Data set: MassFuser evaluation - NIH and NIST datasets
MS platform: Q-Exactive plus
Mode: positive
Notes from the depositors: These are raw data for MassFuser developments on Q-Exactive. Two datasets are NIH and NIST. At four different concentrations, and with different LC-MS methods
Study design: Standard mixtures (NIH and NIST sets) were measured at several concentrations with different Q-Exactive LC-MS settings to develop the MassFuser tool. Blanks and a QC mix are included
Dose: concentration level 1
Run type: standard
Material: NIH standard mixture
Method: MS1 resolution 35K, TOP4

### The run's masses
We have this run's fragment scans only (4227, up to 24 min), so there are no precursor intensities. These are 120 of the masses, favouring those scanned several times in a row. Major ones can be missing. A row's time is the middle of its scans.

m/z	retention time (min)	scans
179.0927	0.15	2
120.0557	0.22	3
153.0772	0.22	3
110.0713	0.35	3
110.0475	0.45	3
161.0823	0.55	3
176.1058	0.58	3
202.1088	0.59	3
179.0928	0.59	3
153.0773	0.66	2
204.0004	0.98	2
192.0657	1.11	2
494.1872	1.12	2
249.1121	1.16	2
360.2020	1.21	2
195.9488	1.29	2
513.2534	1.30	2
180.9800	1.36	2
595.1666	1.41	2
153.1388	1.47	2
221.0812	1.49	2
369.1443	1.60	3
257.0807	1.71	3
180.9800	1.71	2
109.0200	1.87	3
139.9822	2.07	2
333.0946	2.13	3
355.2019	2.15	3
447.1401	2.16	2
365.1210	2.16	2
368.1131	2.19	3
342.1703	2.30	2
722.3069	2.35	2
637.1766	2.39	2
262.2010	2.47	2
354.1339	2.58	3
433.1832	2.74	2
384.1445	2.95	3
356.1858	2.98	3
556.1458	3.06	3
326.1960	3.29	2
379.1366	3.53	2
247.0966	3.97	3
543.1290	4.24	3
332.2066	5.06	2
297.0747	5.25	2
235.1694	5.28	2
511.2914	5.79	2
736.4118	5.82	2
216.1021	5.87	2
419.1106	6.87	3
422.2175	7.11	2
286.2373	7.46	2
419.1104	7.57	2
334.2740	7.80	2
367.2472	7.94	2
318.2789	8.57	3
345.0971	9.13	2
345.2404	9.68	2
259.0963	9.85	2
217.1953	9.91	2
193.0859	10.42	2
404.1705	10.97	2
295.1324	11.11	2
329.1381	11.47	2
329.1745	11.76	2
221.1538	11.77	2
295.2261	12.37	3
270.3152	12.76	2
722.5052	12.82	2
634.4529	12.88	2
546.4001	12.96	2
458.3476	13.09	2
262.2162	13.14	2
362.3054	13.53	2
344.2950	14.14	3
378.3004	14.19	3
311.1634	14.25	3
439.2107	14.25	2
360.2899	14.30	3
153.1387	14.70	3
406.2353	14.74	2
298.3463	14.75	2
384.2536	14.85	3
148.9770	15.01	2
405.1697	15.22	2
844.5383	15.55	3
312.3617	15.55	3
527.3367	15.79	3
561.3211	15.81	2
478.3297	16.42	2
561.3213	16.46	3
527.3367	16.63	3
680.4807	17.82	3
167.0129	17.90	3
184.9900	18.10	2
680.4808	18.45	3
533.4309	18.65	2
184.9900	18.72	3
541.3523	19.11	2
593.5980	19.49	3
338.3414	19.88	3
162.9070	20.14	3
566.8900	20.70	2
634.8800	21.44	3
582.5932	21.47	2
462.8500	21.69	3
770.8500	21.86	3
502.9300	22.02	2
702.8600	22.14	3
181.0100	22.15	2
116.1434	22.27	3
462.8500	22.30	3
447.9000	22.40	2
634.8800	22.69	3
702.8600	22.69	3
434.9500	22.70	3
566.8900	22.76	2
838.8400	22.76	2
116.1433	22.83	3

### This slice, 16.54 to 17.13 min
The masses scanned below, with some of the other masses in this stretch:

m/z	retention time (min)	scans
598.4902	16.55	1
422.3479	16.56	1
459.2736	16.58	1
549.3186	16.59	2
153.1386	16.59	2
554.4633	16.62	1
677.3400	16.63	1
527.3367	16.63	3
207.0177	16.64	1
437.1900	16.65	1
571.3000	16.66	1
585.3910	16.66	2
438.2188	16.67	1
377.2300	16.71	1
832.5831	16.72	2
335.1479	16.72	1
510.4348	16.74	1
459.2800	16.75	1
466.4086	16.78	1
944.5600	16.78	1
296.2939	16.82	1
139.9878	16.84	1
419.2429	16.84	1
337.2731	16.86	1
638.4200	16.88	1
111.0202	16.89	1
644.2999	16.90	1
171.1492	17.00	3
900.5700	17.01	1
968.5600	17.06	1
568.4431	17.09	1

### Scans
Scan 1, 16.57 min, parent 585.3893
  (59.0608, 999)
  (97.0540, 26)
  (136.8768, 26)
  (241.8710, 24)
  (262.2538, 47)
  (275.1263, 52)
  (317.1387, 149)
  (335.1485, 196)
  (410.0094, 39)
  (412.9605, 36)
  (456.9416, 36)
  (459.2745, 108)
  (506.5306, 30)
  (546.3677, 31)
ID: By mass alone: 59.0608 C2H7N2+. Candidate ion formulas, none certain: C34H53N2O6+ 0.26. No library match.

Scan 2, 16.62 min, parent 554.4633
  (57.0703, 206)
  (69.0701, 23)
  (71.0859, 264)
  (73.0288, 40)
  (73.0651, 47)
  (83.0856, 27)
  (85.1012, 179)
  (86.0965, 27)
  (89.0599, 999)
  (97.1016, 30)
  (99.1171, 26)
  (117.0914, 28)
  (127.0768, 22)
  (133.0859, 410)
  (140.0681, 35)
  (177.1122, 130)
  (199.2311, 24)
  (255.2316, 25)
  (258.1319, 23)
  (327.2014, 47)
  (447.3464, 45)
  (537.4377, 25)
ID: [M+NH4]+ of C29H60O8; a weak lead is CCCCCCCCCCCCCCCOCCOCCOCCOCCOCCOCCOCCO or something close to it.
Assigned peaks: m/z 327.2014 C14H31O8+; m/z 85.1012 C6H13+; m/z 73.0651 C4H9O+; m/z 73.0288 C3H5O2+; m/z 71.0859 C5H11+; m/z 57.0703 C4H9+

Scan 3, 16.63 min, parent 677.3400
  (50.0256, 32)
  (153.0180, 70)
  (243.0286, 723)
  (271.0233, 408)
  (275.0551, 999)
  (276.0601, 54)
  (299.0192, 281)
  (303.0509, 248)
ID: Candidate ion formulas, none certain: C32H53O15+ 0.31. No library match.

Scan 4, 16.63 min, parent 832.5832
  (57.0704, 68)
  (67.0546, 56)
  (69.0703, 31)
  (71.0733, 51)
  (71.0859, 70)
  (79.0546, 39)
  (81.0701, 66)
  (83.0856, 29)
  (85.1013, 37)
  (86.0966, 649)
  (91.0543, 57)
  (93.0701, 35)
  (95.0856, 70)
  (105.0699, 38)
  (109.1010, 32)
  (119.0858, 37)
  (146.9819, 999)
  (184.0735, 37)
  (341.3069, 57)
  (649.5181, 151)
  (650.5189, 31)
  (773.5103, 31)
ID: Ion C46H84NNaO8P+, likely [M+Na]+ of C46H84NO8P; structure open.
Assigned peaks: m/z 146.9819 C2H5NaO4P+; m/z 95.0856 C7H11+; m/z 91.0543 C7H7+; m/z 86.0966 C5H12N+; m/z 81.0701 C6H9+; m/z 71.0859 C5H11+; m/z 67.0546 C5H7+; m/z 57.0704 C4H9+

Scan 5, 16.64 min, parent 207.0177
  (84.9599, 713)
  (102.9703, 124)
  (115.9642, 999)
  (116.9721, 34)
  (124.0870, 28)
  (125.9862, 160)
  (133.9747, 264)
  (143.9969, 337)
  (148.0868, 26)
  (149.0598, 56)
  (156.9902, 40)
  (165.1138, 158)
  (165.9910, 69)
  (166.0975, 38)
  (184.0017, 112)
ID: Reads as inorganic or metal-containing ion.

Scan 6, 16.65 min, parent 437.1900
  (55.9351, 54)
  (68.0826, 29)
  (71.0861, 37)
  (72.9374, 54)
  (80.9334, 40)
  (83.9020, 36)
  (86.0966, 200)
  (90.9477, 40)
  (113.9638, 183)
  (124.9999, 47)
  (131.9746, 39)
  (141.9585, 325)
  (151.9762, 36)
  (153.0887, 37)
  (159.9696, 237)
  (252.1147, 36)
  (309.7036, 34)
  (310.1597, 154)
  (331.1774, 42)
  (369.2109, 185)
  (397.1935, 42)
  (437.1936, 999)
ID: By mass alone: 86.0966 C5H12N+, 71.0861 C5H11+. Formula: undetermined. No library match.

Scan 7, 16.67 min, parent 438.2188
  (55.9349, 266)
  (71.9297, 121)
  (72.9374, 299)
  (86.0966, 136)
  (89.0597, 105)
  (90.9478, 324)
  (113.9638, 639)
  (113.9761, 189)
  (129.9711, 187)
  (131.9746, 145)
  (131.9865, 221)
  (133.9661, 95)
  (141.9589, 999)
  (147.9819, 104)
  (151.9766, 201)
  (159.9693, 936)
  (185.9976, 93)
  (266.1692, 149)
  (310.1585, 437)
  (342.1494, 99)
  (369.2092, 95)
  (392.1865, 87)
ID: By mass alone: 89.0597 C4H9O2+, 86.0966 C5H12N+. Formula: undetermined. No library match.

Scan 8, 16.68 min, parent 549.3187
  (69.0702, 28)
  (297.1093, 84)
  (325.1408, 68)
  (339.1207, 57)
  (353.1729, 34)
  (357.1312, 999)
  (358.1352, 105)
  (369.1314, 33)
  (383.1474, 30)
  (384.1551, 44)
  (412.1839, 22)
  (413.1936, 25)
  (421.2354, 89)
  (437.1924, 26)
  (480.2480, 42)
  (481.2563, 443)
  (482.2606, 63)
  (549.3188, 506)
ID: [M+Na]+ of C32H46O6; a weak lead is C=C(C)C(CC=C(C)C)CC1(CC=C(C)C)C(=O)C2=C(OC(C)C(C)C2=O)C(C(CCC)CC(=O)O)=C1O or something close to it.
Assigned peaks: m/z 549.3188 precursor; m/z 481.2563 C27H38NaO6+ (C5H8 lost); m/z 421.2354 C25H34NaO4+ (C7H12O2 lost); m/z 357.1312 C18H22NaO6+ (C14H24 lost); m/z 339.1207 C18H20NaO5+; m/z 325.1408 C18H22NaO4+; m/z 297.1093 C16H18NaO4+
Chance of each structure for C32H46O6 [M+Na]+: C=C(C)C(CC=C(C)C)CC1(CC=C(C)C)C(=O)C2=C(OC(C)C(C)C2=O)C(C(CCC)CC(=O)O)=C1O: 12%; C=C(C)CCC1(CC2CC(C(=C)C)C2(C)C)C(=O)C2=C(OC(C)C(C)C2=O)C(C(CCC)CC(=O)O)=C1O: 12%; C=C(C)C1C(CC2(CC=C(C)C)C(=O)C(C(CCC)CC(=O)O)=C3OC(C)(C)CC(=O)C3=C2O)CC1(C)C: 7%; C=C(C)CCC(CC1(CC=C(C)C)C(=O)C(C(CCC)CC(=O)O)=C(O)C2=C1OC(C)C(C)C2=O)C(=C)C: 6%; not listed: 63%

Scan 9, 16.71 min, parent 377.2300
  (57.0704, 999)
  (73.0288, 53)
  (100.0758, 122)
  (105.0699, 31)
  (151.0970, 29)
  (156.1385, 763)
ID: By mass alone: 156.1385 C9H18NO+, 100.0758 C5H10NO+, 73.0288 C3H5O2+, 57.0704 C4H9+. Formula: undetermined. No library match.

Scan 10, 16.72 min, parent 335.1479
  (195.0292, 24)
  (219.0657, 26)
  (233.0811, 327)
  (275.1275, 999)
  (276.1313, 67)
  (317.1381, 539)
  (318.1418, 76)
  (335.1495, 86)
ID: Ion formula probably C18H23O6+.
Assigned peaks: m/z 335.1495 precursor; m/z 317.1381 C18H21O5+ (H2O lost); m/z 275.1275 C16H19O4+ (C2H4O2 lost); m/z 233.0811 C13H13O4+ (C5H10O2 lost)

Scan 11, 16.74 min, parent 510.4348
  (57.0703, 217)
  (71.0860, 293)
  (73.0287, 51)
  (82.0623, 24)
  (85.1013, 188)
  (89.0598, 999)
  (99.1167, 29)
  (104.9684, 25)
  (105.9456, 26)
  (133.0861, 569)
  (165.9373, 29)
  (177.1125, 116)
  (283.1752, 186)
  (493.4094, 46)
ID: [M+NH4]+ of C27H56O7; a weak lead is CCCCCCCCCCCCCCCOCCOCCOCCOCCOCCOCCO or something close to it. Likely class: Organooxygen compounds.
Assigned peaks: m/z 493.4094 C27H57O7+ (NH3 lost); m/z 283.1752 C12H27O7+; m/z 85.1013 C6H13+; m/z 73.0287 C3H5O2+; m/z 71.0860 C5H11+; m/z 57.0703 C4H9+

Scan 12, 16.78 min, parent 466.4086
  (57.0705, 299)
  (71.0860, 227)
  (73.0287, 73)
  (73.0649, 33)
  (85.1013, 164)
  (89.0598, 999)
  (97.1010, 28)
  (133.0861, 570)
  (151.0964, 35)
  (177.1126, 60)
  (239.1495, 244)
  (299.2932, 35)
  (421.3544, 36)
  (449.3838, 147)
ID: [M+NH4]+ of C25H52O6; a weak lead is CCCCCCCCCCCCCCCOCCOCCOCCOCCOCCO or something close to it.
Assigned peaks: m/z 449.3838 C25H53O6+ (NH3 lost); m/z 239.1495 C10H23O6+; m/z 85.1013 C6H13+; m/z 73.0287 C3H5O2+; m/z 71.0860 C5H11+; m/z 57.0705 C4H9+

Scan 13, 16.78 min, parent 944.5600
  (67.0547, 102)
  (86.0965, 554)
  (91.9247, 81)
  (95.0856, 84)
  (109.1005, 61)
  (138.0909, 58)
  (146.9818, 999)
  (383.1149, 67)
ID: By mass alone: 109.1005 C8H13+, 95.0856 C7H11+, 86.0965 C5H12N+, 67.0547 C5H7+. Formula: undetermined. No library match.

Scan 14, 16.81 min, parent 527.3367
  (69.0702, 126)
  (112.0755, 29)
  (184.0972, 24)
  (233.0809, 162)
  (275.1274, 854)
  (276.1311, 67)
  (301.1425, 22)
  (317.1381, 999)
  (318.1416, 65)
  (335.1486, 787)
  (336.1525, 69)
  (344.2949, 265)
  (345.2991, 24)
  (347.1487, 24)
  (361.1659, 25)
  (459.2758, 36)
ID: Comes out with scan 8, and together they fit one molecule, C32H46O6, as [M+Na]+ there and [M+H]+ here. [M+H]+ of C32H46O6; a weak lead is C=C(C)C(CC=C(C)C)CC1(CC=C(C)C)C(=O)C2=C(OC(C)C(C)C2=O)C(C(CCC)CC(=O)O)=C1O or something close to it.
Assigned peaks: m/z 335.1486 C18H23O6+ (C14H24 lost); m/z 317.1381 C18H21O5+; m/z 275.1274 C16H19O4+; m/z 233.0809 C13H13O4+; m/z 69.0702 C5H9+
Chance of each structure for C32H46O6 [M+H]+: C=C(C)C(CC=C(C)C)CC1(CC=C(C)C)C(=O)C2=C(OC(C)C(C)C2=O)C(C(CCC)CC(=O)O)=C1O: 43%; Inophylloidic acid, C=C(C)CCC1(CC2CC(C(=C)C)C2(C)C)C(=O)C(C(CCC)CC(=O)O)=C2OC(C)C(C)C(=O)C2=C1O: 14%; C=C(C)CCC(CC1(CC=C(C)C)C(=O)C(C(CCC)CC(=O)O)=C(O)C2=C1OC(C)C(C)C2=O)C(=C)C: 12%; not listed: 31%

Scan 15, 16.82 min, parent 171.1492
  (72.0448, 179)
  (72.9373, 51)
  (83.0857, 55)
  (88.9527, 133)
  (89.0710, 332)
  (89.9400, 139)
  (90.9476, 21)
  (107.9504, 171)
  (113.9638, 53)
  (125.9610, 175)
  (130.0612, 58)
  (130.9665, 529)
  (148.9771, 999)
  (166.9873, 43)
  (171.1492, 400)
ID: Ion formula probably C9H19N2O+. Some main peaks are unassigned, so the spectrum may be mixed.

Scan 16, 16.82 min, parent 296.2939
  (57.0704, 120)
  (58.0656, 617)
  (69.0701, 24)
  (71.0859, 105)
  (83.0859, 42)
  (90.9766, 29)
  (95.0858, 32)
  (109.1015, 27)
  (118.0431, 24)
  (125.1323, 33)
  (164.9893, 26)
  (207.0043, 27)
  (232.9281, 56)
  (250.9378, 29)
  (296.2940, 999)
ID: Composition C19H38NO+; not identified further.
Assigned peaks: m/z 296.2940 precursor; m/z 125.1323 C9H17+ (C10H21NO lost); m/z 109.1015 C8H13+ (C11H25NO lost); m/z 95.0858 C7H11+; m/z 83.0859 C6H11+; m/z 71.0859 C5H11+; m/z 58.0656 C3H8N+; m/z 57.0704 C4H9+

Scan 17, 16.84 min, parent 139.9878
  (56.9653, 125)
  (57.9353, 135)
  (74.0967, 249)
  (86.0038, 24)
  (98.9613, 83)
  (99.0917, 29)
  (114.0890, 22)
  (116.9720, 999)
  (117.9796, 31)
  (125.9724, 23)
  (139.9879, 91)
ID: Likely nickel adduct ion: NiC4H6N2+.

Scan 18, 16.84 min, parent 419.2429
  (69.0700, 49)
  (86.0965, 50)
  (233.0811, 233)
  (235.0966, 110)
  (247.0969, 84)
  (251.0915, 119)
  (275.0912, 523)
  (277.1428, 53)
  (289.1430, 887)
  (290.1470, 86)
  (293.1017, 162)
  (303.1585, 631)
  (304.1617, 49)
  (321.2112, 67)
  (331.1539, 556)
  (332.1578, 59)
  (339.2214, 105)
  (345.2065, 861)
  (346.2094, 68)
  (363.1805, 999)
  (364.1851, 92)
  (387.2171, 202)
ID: Ion C24H35O6+, likely [M+H]+ of C24H34O6; structure open. Likely class: Benzopyrans.
Assigned peaks: m/z 387.2171 C23H31O5+ (CH4O lost); m/z 363.1805 C20H27O6+ (C4H8 lost); m/z 345.2065 C21H29O4+ (C3H6O2 lost); m/z 331.1539 C19H23O5+ (C5H12O lost); m/z 303.1585 C18H23O4+ (C6H12O2 lost); m/z 293.1017 C15H17O6+ (C9H18 lost); m/z 289.1430 C17H21O4+ (C7H14O2 lost); m/z 277.1428 C16H21O4+ (C8H14O2 lost); m/z 275.0912 C15H15O5+ (C9H20O lost); m/z 251.0915 C13H15O5+ (C11H20O lost); m/z 247.0969 C14H15O4+ (C10H20O2 lost); m/z 235.0966 C13H15O4+ (C11H20O2 lost); m/z 233.0811 C13H13O4+ (C11H22O2 lost); m/z 69.0700 C5H9+

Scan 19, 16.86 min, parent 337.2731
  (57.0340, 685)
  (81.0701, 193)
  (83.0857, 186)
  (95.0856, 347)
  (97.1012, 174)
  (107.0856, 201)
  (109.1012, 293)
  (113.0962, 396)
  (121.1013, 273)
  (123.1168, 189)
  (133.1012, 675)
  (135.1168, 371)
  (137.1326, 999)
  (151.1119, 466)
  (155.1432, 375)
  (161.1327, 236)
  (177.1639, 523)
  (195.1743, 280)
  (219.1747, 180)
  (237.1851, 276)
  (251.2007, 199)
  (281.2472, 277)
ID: Composition C21H37O3+; not identified further.
Assigned peaks: m/z 281.2472 C18H33O2+ (C3H4O lost); m/z 251.2007 C16H27O2+ (C5H10O lost); m/z 237.1851 C15H25O2+ (C6H12O lost); m/z 219.1747 C15H23O+ (C6H14O2 lost); m/z 195.1743 C13H23O+ (C8H14O2 lost); m/z 177.1639 C13H21+ (C8H16O3 lost); m/z 161.1327 C12H17+ (C9H20O3 lost); m/z 155.1432 C10H19O+ (C11H18O2 lost); m/z 151.1119 C10H15O+ (C11H22O2 lost); m/z 137.1326 C10H17+; m/z 135.1168 C10H15+; m/z 133.1012 C10H13+; m/z 123.1168 C9H15+; m/z 121.1013 C9H13+; m/z 113.0962 C7H13O+; m/z 109.1012 C8H13+; m/z 107.0856 C8H11+; m/z 97.1012 C7H13+; m/z 95.0856 C7H11+; m/z 83.0857 C6H11+; m/z 81.0701 C6H9+; m/z 57.0340 C3H5O+

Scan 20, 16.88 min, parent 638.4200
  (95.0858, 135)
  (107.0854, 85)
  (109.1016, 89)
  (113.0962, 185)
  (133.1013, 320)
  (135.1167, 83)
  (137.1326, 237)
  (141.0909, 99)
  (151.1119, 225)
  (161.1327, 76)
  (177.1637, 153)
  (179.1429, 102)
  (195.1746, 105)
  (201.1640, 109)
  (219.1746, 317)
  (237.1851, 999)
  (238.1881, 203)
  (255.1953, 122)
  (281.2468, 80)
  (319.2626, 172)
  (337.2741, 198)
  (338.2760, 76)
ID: Candidate ion formulas, none certain: C42H56NO4+ 0.51; C35H61NO7P+ 0.18. Under C42H56NO4+: peaks explained: 337.2741 C21H37O3+, 319.2626 C21H35O2+, 281.2468 C18H33O2+, 255.1953 C15H27O3+, 237.1851 C15H25O2+, 219.1746 C15H23O+, 201.1640 C15H21+, 195.1746 C13H23O+, 179.1429 C12H19O+, 177.1637 C13H21+, 161.1327 C12H17+, 151.1119 C10H15O+, 141.0909 C8H13O2+, 137.1326 C10H17+, 135.1167 C10H15+, 133.1013 C10H13+, 113.0962 C7H13O+, 109.1016 C8H13+, 107.0854 C8H11+, 95.0858 C7H11+. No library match.

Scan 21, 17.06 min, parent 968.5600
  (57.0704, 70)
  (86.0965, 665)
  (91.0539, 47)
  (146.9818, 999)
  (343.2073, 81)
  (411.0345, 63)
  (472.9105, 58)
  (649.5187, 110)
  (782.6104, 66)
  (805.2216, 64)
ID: By mass alone: 86.0965 C5H12N+, 57.0704 C4H9+. Formula: undetermined. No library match.

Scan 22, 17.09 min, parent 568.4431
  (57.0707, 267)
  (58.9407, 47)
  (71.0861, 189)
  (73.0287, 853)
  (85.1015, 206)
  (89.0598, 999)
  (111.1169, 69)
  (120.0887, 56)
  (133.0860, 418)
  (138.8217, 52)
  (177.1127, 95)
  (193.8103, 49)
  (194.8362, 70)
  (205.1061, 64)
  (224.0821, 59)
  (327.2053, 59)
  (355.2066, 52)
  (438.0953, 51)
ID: Ion C29H62NO9+, likely [M+NH4]+ of C29H58O9; structure open. Likely class: Carboxylic acids and derivatives.
Assigned peaks: m/z 177.1127 C8H17O4+; m/z 133.0860 C6H13O3+; m/z 111.1169 C8H15+; m/z 89.0598 C4H9O2+; m/z 85.1015 C6H13+; m/z 73.0287 C3H5O2+; m/z 71.0861 C5H11+; m/z 57.0707 C4H9+

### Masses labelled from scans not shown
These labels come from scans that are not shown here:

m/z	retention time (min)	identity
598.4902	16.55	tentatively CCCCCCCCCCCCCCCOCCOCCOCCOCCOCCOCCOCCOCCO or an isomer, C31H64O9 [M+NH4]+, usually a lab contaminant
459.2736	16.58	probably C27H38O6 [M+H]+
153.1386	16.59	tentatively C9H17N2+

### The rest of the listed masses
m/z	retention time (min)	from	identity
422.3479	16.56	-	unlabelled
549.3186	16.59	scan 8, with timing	probably [M+Na]+ of the molecule that gives 527.3367 (C32H46O6)
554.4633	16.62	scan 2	tentatively CCCCCCCCCCCCCCCOCCOCCOCCOCCOCCOCCOCCO or an isomer, C29H60O8 [M+NH4]+, usually a lab contaminant
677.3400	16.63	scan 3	unlabelled
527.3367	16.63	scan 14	tentatively C=C(C)C(CC=C(C)C)CC1(CC=C(C)C)C(=O)C2=C(OC(C)C(C)C2=O)C(C(CCC)CC(=O)O)=C1O or an isomer, C32H46O6 [M+H]+
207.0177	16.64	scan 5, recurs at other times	probably an inorganic or metal-containing ion (perhaps background, or a peak's tail)
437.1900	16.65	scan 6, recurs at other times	unlabelled (perhaps background, or a peak's tail)
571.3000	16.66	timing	probably [M+2Na-H]+ of the molecule that gives 527.3367 (C32H46O6)
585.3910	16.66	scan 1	unlabelled
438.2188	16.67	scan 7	unlabelled
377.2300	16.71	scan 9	unlabelled
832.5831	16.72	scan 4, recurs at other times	probably C46H84NO8P [M+Na]+ (perhaps background, or a peak's tail)
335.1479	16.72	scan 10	tentatively C18H23O6+
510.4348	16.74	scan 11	tentatively CCCCCCCCCCCCCCCOCCOCCOCCOCCOCCOCCO or an isomer, C27H56O7 [M+NH4]+, usually a lab contaminant
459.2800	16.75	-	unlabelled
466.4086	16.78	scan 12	tentatively CCCCCCCCCCCCCCCOCCOCCOCCOCCOCCO or an isomer, C25H52O6 [M+NH4]+, usually a lab contaminant
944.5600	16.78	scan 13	unlabelled
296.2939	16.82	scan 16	C19H38NO+
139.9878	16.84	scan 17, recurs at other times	probably a nickel adduct ion (perhaps background, or a peak's tail)
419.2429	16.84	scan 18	probably C24H34O6 [M+H]+
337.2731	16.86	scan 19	C21H37O3+
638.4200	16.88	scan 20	unlabelled
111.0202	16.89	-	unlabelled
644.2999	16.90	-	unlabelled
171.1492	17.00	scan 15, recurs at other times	tentatively C9H19N2O+ (the spectrum may be mixed) (perhaps background, or a peak's tail)
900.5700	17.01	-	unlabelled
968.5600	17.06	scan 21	unlabelled
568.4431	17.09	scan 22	probably C29H58O9 [M+NH4]+

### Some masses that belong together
- At 16.63 min, 3 masses probably come from one molecule, tentatively C=C(C)C(CC=C(C)C)CC1(CC=C(C)C)C(=O)C2=C(OC(C)C(C)C2=O)C(C(CCC)CC(=O)O)=C1O or an isomer (C32H46O6): 527.3367 [M+H]+, 549.3186 [M+Na]+ and 571.3000 [M+2Na-H]+.